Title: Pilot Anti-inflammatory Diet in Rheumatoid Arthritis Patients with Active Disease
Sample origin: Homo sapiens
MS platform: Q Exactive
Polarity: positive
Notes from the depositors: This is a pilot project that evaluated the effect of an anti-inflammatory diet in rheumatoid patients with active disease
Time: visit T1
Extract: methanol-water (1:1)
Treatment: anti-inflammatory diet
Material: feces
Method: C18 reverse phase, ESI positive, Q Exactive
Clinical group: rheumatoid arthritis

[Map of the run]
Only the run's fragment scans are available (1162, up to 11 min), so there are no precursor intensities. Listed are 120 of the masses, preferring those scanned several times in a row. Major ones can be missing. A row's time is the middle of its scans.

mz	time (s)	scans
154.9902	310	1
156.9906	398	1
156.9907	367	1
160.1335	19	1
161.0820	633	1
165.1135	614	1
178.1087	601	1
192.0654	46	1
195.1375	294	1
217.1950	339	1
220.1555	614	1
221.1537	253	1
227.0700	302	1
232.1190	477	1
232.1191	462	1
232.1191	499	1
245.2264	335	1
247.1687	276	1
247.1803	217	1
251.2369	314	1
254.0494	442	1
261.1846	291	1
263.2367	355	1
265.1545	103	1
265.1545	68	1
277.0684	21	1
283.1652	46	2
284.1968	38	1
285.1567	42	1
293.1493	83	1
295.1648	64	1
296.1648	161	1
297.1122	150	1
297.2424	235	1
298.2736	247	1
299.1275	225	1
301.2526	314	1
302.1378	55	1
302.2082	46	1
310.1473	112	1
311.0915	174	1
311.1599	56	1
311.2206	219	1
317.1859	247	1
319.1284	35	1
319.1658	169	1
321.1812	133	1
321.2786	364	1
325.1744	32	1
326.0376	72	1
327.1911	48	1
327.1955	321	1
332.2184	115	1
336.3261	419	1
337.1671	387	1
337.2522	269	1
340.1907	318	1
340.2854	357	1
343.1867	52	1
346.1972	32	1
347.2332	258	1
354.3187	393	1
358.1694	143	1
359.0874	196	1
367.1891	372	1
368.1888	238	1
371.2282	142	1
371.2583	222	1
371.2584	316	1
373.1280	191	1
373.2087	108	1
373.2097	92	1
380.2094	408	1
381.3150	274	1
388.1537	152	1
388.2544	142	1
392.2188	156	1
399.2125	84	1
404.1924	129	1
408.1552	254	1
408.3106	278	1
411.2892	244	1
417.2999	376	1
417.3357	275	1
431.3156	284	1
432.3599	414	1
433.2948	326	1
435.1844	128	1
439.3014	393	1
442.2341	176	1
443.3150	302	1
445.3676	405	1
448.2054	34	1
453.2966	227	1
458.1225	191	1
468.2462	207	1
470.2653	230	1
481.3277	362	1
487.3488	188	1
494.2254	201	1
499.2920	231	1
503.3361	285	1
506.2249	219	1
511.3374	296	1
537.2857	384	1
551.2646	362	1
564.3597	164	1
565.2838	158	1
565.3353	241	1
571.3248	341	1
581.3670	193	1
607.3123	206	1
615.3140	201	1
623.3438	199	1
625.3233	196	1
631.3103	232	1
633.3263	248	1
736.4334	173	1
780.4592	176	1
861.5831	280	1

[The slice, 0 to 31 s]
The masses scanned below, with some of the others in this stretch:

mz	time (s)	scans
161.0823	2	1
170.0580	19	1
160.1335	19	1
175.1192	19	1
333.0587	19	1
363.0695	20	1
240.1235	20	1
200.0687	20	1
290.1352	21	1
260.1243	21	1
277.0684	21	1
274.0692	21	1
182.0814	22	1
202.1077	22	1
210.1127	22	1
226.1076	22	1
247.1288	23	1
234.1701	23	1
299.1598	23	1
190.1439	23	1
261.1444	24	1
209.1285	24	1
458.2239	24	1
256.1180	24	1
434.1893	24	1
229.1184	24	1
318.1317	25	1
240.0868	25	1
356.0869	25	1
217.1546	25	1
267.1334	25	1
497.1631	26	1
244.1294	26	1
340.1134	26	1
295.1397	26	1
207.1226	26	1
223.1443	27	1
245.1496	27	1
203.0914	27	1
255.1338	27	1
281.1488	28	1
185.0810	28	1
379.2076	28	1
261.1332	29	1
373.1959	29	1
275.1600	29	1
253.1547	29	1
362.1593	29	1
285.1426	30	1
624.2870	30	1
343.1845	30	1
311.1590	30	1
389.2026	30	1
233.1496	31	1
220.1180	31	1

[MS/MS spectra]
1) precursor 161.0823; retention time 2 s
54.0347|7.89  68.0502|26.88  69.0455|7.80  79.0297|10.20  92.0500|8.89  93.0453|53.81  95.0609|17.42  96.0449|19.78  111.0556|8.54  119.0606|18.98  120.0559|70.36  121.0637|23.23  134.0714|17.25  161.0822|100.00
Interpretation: Ion formula C8H9N4+; adduct and structure open.
Assigned peaks: 54.0347 C3H4N+; 68.0502 C4H6N+ (loss of C4H3N3); 69.0455 C3H5N2+ (loss of C5H4N2); 79.0297 C4H3N2+ (loss of C4H6N2); 92.0500 C6H6N+ (loss of C2H3N3); 93.0453 C5H5N2+ (loss of C3H4N2); 95.0609 C5H7N2+ (loss of C3H2N2); 119.0606 C7H7N2+ (loss of CH2N2); 120.0559 C6H6N3+ (loss of C2H3N); 121.0637 C6H7N3+•; 134.0714 C7H8N3+ (loss of HCN); 161.0822 precursor

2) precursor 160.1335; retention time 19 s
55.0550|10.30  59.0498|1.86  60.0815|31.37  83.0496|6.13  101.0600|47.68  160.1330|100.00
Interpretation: Ion formula C8H18NO2+; adduct and structure open.
Assigned peaks: 55.0550 C4H7+; 60.0815 C3H10N+; 83.0496 C5H7O+; 101.0600 C5H9O2+ (loss of C3H9N); 160.1330 precursor

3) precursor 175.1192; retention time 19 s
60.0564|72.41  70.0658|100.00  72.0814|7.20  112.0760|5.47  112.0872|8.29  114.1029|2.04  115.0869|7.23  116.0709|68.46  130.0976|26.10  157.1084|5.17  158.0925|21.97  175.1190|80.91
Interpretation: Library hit: Arginine; C6H14N4O2; [M+H]+; N=C(N)NCCCC(N)C(=O)O.
Assigned peaks: 70.0658 C4H8N+; 72.0814 C4H10N+; 112.0872 C5H10N3+ (loss of CH5NO2); 114.1029 C5H12N3+ (loss of CH3NO2); 115.0869 C5H11N2O+ (loss of CH4N2O); 116.0709 C5H10NO2+ (*CCCC(N)C(=O)O); 130.0976 C5H12N3O+ (loss of CH3NO); 157.1084 C6H13N4O+ (loss of H2O); 158.0925 C6H12N3O2+ (loss of NH3); 175.1190 precursor

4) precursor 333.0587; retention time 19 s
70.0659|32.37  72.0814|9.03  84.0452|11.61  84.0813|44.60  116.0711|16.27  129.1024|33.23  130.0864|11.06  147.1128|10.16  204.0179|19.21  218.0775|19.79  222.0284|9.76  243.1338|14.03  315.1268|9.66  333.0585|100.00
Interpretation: By mass alone: 147.1128 C6H15N2O2+, 130.0864 C6H12NO2+, 129.1024 C6H13N2O+, 116.0711 C5H10NO2+, 84.0813 C5H10N+, 72.0814 C4H10N+. Commonly read as 84.0813 (lysine or pipecolate immonium), though other structures fit.

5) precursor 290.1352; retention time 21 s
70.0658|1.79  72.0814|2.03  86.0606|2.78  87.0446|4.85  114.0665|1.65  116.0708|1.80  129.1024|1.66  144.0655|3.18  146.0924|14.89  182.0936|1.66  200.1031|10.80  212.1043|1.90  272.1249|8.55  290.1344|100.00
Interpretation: Ion formula C11H20N3O6+; adduct and structure open.
Assigned peaks: 70.0658 C4H8N+; 72.0814 C4H10N+; 86.0606 C4H8NO+; 87.0446 C4H7O2+; 114.0665 C4H8N3O+; 116.0708 C5H10NO2+; 129.1024 C6H13N2O+; 144.0655 C6H10NO3+; 146.0924 C5H12N3O2+; 182.0936 C8H12N3O2+; 200.1031 C8H14N3O3+ (loss of C3H6O3); 272.1249 C11H18N3O5+ (loss of H2O); 290.1344 precursor

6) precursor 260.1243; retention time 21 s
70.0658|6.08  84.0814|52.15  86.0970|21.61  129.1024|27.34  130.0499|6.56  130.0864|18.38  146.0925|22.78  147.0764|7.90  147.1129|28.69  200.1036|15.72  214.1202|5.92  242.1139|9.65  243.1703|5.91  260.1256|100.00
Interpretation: C10H18N3O5+; most likely C10H17N3O5 as [M+H]+. No structure assigned.
Assigned peaks: 70.0658 C4H8N+; 84.0814 C5H10N+; 86.0970 C5H12N+; 129.1024 C6H13N2O+; 130.0499 C5H8NO3+; 130.0864 C6H12NO2+; 146.0925 C5H12N3O2+; 147.0764 C5H11N2O3+; 147.1129 C6H15N2O2+; 200.1036 C8H14N3O3+ (loss of C2H4O2); 242.1139 C10H16N3O4+ (loss of H2O); 260.1256 precursor

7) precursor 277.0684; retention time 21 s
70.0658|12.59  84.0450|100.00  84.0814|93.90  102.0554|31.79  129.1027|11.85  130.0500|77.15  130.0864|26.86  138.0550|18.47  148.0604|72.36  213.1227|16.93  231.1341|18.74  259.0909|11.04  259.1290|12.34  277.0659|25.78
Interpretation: By mass alone: 138.0550 C7H8NO2+, 130.0864 C6H12NO2+, 130.0500 C5H8NO3+, 129.1027 C6H13N2O+, 102.0554 C4H8NO2+, 84.0814 C5H10N+, 84.0450 C4H6NO+, 70.0658 C4H8N+. Commonly read as 84.0814 (lysine or pipecolate immonium), 84.0450 (glutamate or glutamine fragment), though other structures fit.

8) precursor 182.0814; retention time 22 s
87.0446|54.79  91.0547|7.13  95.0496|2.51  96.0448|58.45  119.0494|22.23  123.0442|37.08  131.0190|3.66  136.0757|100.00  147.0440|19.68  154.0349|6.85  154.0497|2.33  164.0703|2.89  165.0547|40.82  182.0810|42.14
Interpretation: Level 3: C9H11NO3 | [M+H]+ | Tyrosine or isomer | c1(CC(N)C(=O)O)ccc(O)cc1.
Assigned peaks: 91.0547 C7H7+ (loss of C2H5NO3); 95.0496 C6H7O+ (loss of C3H5NO2); 119.0494 C8H7O+ (loss of CH5NO2); 123.0442 C7H7O2+ (loss of C2H5NO); 136.0757 C8H10NO+ (loss of CH2O2); 147.0440 C9H7O2+ (loss of H2O + NH3); 165.0547 C9H9O3+ (loss of NH3); 182.0810 precursor

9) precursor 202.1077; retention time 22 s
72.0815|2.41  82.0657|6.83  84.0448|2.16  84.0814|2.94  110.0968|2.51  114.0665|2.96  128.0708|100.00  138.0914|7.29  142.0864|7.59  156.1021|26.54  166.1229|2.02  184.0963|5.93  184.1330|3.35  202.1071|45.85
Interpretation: Ion formula C9H16NO4+; adduct and structure open.
Assigned peaks: 82.0657 C5H8N+; 128.0708 C6H10NO2+ (loss of C3H6O2); 138.0914 C8H12NO+ (loss of CH2O2 + H2O); 142.0864 C7H12NO2+ (loss of C2H4O2); 156.1021 C8H14NO2+ (loss of CH2O2); 184.0963 C9H14NO3+ (loss of H2O); 202.1071 precursor

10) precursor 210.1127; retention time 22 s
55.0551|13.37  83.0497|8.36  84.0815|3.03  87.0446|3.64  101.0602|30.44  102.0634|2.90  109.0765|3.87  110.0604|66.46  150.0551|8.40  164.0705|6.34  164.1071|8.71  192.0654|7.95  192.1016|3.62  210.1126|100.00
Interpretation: Ion formula C11H16NO3+; adduct and structure open.
Assigned peaks: 55.0551 C4H7+; 83.0497 C5H7O+; 84.0815 C5H10N+; 87.0446 C4H7O2+; 101.0602 C5H9O2+; 110.0604 C6H8NO+; 150.0551 C8H8NO2+ (loss of C3H8O); 164.0705 C9H10NO2+ (loss of C2H6O); 164.1071 C10H14NO+ (loss of CH2O2); 192.1016 C11H14NO2+ (loss of H2O); 210.1126 precursor

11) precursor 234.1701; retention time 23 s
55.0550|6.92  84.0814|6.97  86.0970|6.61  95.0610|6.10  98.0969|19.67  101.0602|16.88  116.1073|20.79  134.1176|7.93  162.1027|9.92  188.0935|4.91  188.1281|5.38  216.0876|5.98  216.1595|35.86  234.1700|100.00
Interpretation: C11H24NO4+; most likely C11H23NO4 as [M+H]+. No structure assigned.
Assigned peaks: 55.0550 C4H7+; 84.0814 C5H10N+; 86.0970 C5H12N+; 98.0969 C6H12N+; 101.0602 C5H9O2+; 116.1073 C6H14NO+; 134.1176 C6H16NO2+; 188.1281 C9H18NO3+ (loss of C2H6O); 216.1595 C11H22NO3+ (loss of H2O); 234.1700 precursor
Chance of each structure for C11H23NO4 [M+H]+: CC(O)CN(CCCCC(=O)O)CC(C)O (in silico) (11%); other (89%)

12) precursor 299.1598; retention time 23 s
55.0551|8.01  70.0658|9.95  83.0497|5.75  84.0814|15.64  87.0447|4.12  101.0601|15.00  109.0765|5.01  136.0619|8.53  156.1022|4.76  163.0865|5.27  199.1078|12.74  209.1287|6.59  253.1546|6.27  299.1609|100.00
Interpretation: Best ion formula, uncertain: C14H23N2O5+.
Assigned peaks: 55.0551 C4H7+; 70.0658 C4H8N+; 83.0497 C5H7O+; 84.0814 C5H10N+; 87.0447 C4H7O2+; 101.0601 C5H9O2+; 109.0765 C6H9N2+; 156.1022 C8H14NO2+; 163.0865 C9H11N2O+; 199.1078 C9H15N2O3+; 209.1287 C11H17N2O2+ (loss of C3H6O3); 253.1546 C13H21N2O3+ (loss of CH2O2); 299.1609 precursor

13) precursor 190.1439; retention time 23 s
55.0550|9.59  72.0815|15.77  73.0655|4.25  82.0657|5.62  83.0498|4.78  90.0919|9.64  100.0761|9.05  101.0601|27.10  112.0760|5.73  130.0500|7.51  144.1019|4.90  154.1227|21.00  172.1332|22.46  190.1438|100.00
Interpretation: C9H20NO3+; most likely C9H19NO3 as [M+H]+. No structure assigned.
Assigned peaks: 55.0550 C4H7+; 72.0815 C4H10N+; 73.0655 C4H9O+; 82.0657 C5H8N+; 83.0498 C5H7O+; 90.0919 C4H12NO+; 100.0761 C5H10NO+ (loss of C4H10O2); 101.0601 C5H9O2+ (loss of C4H11NO); 112.0760 C6H10NO+; 144.1019 C7H14NO2+ (loss of C2H6O); 154.1227 C9H16NO+ (loss of 2 H2O); 172.1332 C9H18NO2+ (loss of H2O); 190.1438 precursor
Chance of each structure for C9H19NO3 [M+H]+: CC(O)C(C)NCCCCC(=O)O (in silico) (8%); 5-(4-hydroxybutylamino)pentanoic acid, O=C(O)CCCCNCCCCO (7%); other (85%)

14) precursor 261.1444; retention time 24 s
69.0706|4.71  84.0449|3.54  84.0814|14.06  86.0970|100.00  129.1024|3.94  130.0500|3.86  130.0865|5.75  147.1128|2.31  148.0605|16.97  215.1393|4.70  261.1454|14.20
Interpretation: C11H20N2O5, seen as [M+H]+. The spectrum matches Leu-Glu, CC(C)CC(N)C(=O)NC(CCC(=O)O)C(=O)O (MSI level 2). Isomers are not excluded.
Assigned peaks: 69.0706 C5H9+; 84.0449 C4H6NO+; 84.0814 C5H10N+; 86.0970 C5H12N+; 129.1024 C6H13N2O+; 130.0500 C5H8NO3+; 130.0865 C6H12NO2+; 147.1128 C6H15N2O2+; 148.0605 C5H10NO4+; 215.1393 C10H19N2O3+ (loss of CH2O2); 261.1454 precursor

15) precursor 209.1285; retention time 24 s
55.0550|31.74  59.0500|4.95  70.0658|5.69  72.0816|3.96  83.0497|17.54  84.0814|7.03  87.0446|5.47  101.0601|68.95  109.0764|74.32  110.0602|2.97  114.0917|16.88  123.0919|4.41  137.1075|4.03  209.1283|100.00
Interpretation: Ion formula C11H17N2O2+; adduct and structure open.
Assigned peaks: 55.0550 C4H7+; 59.0500 C3H7O+; 70.0658 C4H8N+; 72.0816 C4H10N+; 83.0497 C5H7O+; 84.0814 C5H10N+; 87.0446 C4H7O2+; 101.0601 C5H9O2+; 109.0764 C6H9N2+; 114.0917 C6H12NO+ (loss of C5H5NO); 123.0919 C7H11N2+ (loss of C4H6O2); 137.1075 C8H13N2+ (loss of C3H4O2); 209.1283 precursor

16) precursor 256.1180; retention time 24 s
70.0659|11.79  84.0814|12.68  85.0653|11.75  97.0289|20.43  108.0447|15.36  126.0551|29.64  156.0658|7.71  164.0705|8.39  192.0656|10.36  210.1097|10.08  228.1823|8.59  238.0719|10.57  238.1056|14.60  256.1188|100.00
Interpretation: Ion formula C12H18NO5+; adduct and structure open.
Assigned peaks: 70.0659 C4H8N+; 84.0814 C5H10N+; 85.0653 C5H9O+; 97.0289 C5H5O2+; 108.0447 C6H6NO+; 126.0551 C6H8NO2+; 156.0658 C7H10NO3+; 164.0705 C9H10NO2+ (loss of C3H8O3); 192.0656 C10H10NO3+; 256.1188 precursor

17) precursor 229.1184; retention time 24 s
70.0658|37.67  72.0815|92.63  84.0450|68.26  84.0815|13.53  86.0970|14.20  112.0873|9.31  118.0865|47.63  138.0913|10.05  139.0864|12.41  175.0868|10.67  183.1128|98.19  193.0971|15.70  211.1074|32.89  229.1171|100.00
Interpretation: Tentative: Pyroglutamylvaline (C10H16N2O4, [M+H]+), CC(C)C(NC(=O)C1CCC(=O)N1)C(=O)O, or a close isomer.
Assigned peaks: 70.0658 C4H8N+; 72.0815 C4H10N+; 84.0450 C4H6NO+; 86.0970 C5H12N+; 118.0865 C5H12NO2+; 138.0913 C8H12NO+ (loss of C2H5NO3); 183.1128 C9H15N2O2+ (loss of CH2O2); 211.1074 C10H15N2O3+ (loss of H2O); 229.1171 precursor

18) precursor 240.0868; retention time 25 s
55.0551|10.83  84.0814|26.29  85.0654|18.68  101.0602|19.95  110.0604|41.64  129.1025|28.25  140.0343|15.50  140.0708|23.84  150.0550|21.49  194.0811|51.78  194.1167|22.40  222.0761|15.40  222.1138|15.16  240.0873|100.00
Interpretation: C11H14NO5+; most likely C11H13NO5 as [M+H]+. No structure assigned.
Assigned peaks: 55.0551 C4H7+; 84.0814 C5H10N+; 85.0654 C5H9O+; 101.0602 C5H9O2+; 110.0604 C6H8NO+; 140.0343 C6H6NO3+; 140.0708 C7H10NO2+; 150.0550 C8H8NO2+ (loss of C3H6O3); 194.0811 C10H12NO3+ (loss of CH2O2); 222.0761 C11H12NO4+ (loss of H2O); 240.0873 precursor

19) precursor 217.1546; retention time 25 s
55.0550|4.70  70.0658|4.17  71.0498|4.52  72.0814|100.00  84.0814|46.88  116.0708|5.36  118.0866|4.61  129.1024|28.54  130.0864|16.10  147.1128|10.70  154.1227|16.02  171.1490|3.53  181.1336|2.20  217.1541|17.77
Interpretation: C10H21N2O3+; most likely C10H20N2O3 as [M+H]+. No structure assigned. Class: Carboxylic acids and derivatives.
Assigned peaks: 55.0550 C4H7+; 70.0658 C4H8N+; 71.0498 C4H7O+; 72.0814 C4H10N+; 84.0814 C5H10N+; 116.0708 C5H10NO2+; 118.0866 C5H12NO2+ (loss of C5H9NO); 129.1024 C6H13N2O+ (loss of C4H8O2); 130.0864 C6H12NO2+ (loss of C4H9NO); 147.1128 C6H15N2O2+ (loss of C4H6O); 154.1227 C9H16NO+ (loss of CH5NO2); 217.1541 precursor

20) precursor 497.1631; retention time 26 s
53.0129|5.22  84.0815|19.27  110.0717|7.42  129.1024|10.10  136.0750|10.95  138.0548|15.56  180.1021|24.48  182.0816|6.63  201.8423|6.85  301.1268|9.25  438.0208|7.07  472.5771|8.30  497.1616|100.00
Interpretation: By mass alone: 138.0548 C7H8NO2+, 129.1024 C6H13N2O+, 110.0717 C5H8N3+, 84.0815 C5H10N+. Commonly read as 110.0717 (histidine immonium), 84.0815 (lysine or pipecolate immonium), though other structures fit.

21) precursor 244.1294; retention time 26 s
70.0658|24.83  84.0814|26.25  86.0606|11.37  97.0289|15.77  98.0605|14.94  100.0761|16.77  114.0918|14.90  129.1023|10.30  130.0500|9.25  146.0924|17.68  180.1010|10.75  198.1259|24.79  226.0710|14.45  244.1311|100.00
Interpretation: Ion formula C10H18N3O4+; adduct and structure open.
Assigned peaks: 70.0658 C4H8N+; 84.0814 C5H10N+; 86.0606 C4H8NO+; 97.0289 C5H5O2+; 98.0605 C5H8NO+; 100.0761 C5H10NO+; 114.0918 C6H12NO+; 129.1023 C6H13N2O+; 130.0500 C5H8NO3+; 146.0924 C5H12N3O2+ (loss of C5H6O2); 244.1311 precursor

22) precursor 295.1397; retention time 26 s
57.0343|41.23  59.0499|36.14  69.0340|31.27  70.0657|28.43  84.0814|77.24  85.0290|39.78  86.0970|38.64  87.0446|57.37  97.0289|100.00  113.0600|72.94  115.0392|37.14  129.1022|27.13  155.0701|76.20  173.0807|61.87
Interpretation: Best ion formula, uncertain: C13H19N4O4+. Another ion of the same compound would help confirm this.
Assigned peaks: 57.0343 C3H5O+; 59.0499 C3H7O+; 69.0340 C4H5O+; 70.0657 C4H8N+; 84.0814 C5H10N+; 85.0290 C4H5O2+; 86.0970 C5H12N+; 87.0446 C4H7O2+; 97.0289 C5H5O2+; 113.0600 C6H9O2+; 115.0392 C5H7O3+; 129.1022 C6H13N2O+; 155.0701 C8H11O3+; 173.0807 C8H13O4+

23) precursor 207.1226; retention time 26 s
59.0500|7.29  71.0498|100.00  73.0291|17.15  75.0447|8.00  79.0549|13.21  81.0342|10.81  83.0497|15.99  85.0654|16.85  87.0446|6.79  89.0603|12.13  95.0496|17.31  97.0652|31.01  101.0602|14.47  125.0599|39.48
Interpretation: C9H19O5+; most likely C9H18O5 as [M+H]+. No structure assigned.
Assigned peaks: 59.0500 C3H7O+; 71.0498 C4H7O+; 73.0291 C3H5O2+; 75.0447 C3H7O2+; 79.0549 C6H7+; 81.0342 C5H5O+; 83.0497 C5H7O+; 85.0654 C5H9O+; 87.0446 C4H7O2+; 89.0603 C4H9O2+; 95.0496 C6H7O+; 97.0652 C6H9O+; 101.0602 C5H9O2+; 125.0599 C7H9O2+
Chance of each structure for C9H18O5 [M+H]+: 4-methoxy-2-(methoxymethyl)-6-methyloxane-3,5-diol, COCC1OC(C)C(O)C(OC)C1O (10%); 5-methoxy-6-(methoxymethyl)-2-methyloxane-3,4-diol, COCC1OC(C)C(O)C(O)C1OC (7%); 6-(hydroxymethyl)-4,5-dimethoxy-2-methyloxan-3-ol, COC1C(CO)OC(C)C(O)C1OC (4%); other (79%)

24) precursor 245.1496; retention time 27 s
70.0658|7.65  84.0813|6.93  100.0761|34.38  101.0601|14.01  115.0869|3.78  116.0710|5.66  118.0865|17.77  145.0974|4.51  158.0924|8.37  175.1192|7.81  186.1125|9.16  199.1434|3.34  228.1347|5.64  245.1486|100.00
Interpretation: C11H21N2O4+; most likely C11H20N2O4 as [M+H]+. No structure assigned.
Assigned peaks: 70.0658 C4H8N+; 84.0813 C5H10N+; 100.0761 C5H10NO+; 101.0601 C5H9O2+; 115.0869 C5H11N2O+; 116.0710 C5H10NO2+; 118.0865 C5H12NO2+; 145.0974 C6H13N2O2+; 186.1125 C9H16NO3+ (loss of C2H5NO); 245.1486 precursor

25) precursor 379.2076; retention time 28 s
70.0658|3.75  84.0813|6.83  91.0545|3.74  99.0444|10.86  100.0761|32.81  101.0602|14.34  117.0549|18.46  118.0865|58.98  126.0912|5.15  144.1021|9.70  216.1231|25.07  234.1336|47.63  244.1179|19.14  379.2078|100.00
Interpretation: C16H31N2O8+; most likely C16H30N2O8 as [M+H]+. No structure assigned.
Assigned peaks: 70.0658 C4H8N+; 84.0813 C5H10N+; 91.0545 C7H7+; 99.0444 C5H7O2+; 100.0761 C5H10NO+; 101.0602 C5H9O2+; 117.0549 C5H9O3+; 118.0865 C5H12NO2+; 126.0912 C7H12NO+; 144.1021 C7H14NO2+; 216.1231 C10H18NO4+; 234.1336 C10H20NO5+; 244.1179 C11H18NO5+; 379.2078 precursor

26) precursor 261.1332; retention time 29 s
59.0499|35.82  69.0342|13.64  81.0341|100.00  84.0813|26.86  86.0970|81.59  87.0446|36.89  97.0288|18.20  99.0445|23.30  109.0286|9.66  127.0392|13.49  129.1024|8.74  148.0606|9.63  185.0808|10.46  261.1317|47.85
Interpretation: By mass alone: 129.1024 C6H13N2O+, 127.0392 C6H7O3+, 99.0445 C5H7O2+, 97.0288 C5H5O2+, 87.0446 C4H7O2+, 86.0970 C5H12N+, 84.0813 C5H10N+, 81.0341 C5H5O+. Commonly read as 86.0970 (leucine or isoleucine immonium), 84.0813 (lysine or pipecolate immonium), though other structures fit.

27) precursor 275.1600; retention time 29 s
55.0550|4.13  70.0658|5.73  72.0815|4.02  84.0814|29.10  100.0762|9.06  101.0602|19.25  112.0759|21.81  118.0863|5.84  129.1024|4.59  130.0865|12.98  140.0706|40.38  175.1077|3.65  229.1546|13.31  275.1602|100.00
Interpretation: C12H23N2O5+; most likely C12H22N2O5 as [M+H]+. No structure assigned. Class: Carboxylic acids and derivatives.
Assigned peaks: 55.0550 C4H7+; 70.0658 C4H8N+; 72.0815 C4H10N+; 84.0814 C5H10N+; 100.0762 C5H10NO+; 101.0602 C5H9O2+; 112.0759 C6H10NO+; 118.0863 C5H12NO2+; 129.1024 C6H13N2O+; 130.0865 C6H12NO2+; 140.0706 C7H10NO2+; 175.1077 C7H15N2O3+; 229.1546 C11H21N2O3+ (loss of CH2O2); 275.1602 precursor
Chance of each structure for C12H22N2O5 [M+H]+: CC(C)C(NCC(=O)NC(C(=O)O)C(C)C)C(=O)O (19%); other (81%)

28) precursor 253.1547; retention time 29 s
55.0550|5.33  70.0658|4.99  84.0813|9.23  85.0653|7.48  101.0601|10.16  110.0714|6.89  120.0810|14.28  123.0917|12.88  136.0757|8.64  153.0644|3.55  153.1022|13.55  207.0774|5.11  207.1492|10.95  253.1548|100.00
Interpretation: Best ion formula, uncertain: C13H21N2O3+.
Assigned peaks: 55.0550 C4H7+; 70.0658 C4H8N+; 84.0813 C5H10N+; 85.0653 C5H9O+; 101.0601 C5H9O2+; 120.0810 C8H10N+; 123.0917 C7H11N2+; 136.0757 C8H10NO+; 153.1022 C8H13N2O+; 207.1492 C12H19N2O+ (loss of CH2O2); 253.1548 precursor
Chance of each structure for C13H20N2O3 [M+H]+: NCCCCNC(Cc1ccc(O)cc1)C(=O)O (12%); other (88%)

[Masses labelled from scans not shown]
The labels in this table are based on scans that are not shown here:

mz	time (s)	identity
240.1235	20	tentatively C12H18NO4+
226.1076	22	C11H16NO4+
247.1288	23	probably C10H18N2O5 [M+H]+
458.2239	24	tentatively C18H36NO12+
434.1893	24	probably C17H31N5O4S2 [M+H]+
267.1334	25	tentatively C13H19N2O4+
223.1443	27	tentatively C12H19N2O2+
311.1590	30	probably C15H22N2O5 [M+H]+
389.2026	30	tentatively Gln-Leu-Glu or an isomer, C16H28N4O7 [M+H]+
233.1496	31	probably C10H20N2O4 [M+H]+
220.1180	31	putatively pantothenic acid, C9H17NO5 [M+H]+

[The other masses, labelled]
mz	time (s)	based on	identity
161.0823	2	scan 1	C8H9N4+
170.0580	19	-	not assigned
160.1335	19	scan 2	C8H18NO2+
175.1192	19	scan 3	putatively Arginine, C6H14N4O2 [M+H]+
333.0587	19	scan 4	not assigned
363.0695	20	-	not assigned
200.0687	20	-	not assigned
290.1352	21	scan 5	C11H20N3O6+
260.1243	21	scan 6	probably C10H17N3O5 [M+H]+
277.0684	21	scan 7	not assigned
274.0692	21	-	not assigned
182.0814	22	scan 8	tentatively Tyrosine or an isomer, C9H11NO3 [M+H]+
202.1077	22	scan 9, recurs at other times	C9H16NO4+ (perhaps background, or a peak's tail)
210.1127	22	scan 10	C11H16NO3+
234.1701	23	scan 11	probably C11H23NO4 [M+H]+
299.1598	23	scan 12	tentatively C14H23N2O5+
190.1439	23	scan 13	probably C9H19NO3 [M+H]+
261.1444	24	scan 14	putatively Leu-Glu or an isomer, C11H20N2O5 [M+H]+
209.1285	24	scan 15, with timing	probably [M+H-2H2O]+ of the molecule that gives 245.1496 (C11H20N2O4)
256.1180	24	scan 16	C12H18NO5+
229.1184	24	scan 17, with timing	tentatively Pyroglutamylvaline or an isomer, C10H16N2O4 [M+H]+, though it may just be [M+H-H2O]+ of the molecule that gives 247.1288 (C10H18N2O5)
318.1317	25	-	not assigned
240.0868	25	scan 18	probably C11H13NO5 [M+H]+
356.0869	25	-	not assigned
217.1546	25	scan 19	probably C10H20N2O3 [M+H]+
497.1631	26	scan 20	not assigned
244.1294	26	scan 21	C10H18N3O4+
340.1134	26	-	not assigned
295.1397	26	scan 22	tentatively C13H19N4O4+
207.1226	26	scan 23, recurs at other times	probably C9H18O5 [M+H]+ (perhaps background, or a peak's tail)
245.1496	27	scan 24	probably C11H20N2O4 [M+H]+
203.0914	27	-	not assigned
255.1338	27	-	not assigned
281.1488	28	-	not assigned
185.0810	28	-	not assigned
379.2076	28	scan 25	probably C16H30N2O8 [M+H]+
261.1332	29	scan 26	not assigned
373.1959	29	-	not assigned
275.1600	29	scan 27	probably C12H22N2O5 [M+H]+
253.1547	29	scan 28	tentatively C13H21N2O3+
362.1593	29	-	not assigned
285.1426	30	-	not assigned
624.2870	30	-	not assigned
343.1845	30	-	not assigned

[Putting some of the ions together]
- At 27 s, 2 masses probably come from one molecule, C11H20N2O4: 245.1496 [M+H]+ and 209.1285 [M+H-2H2O]+.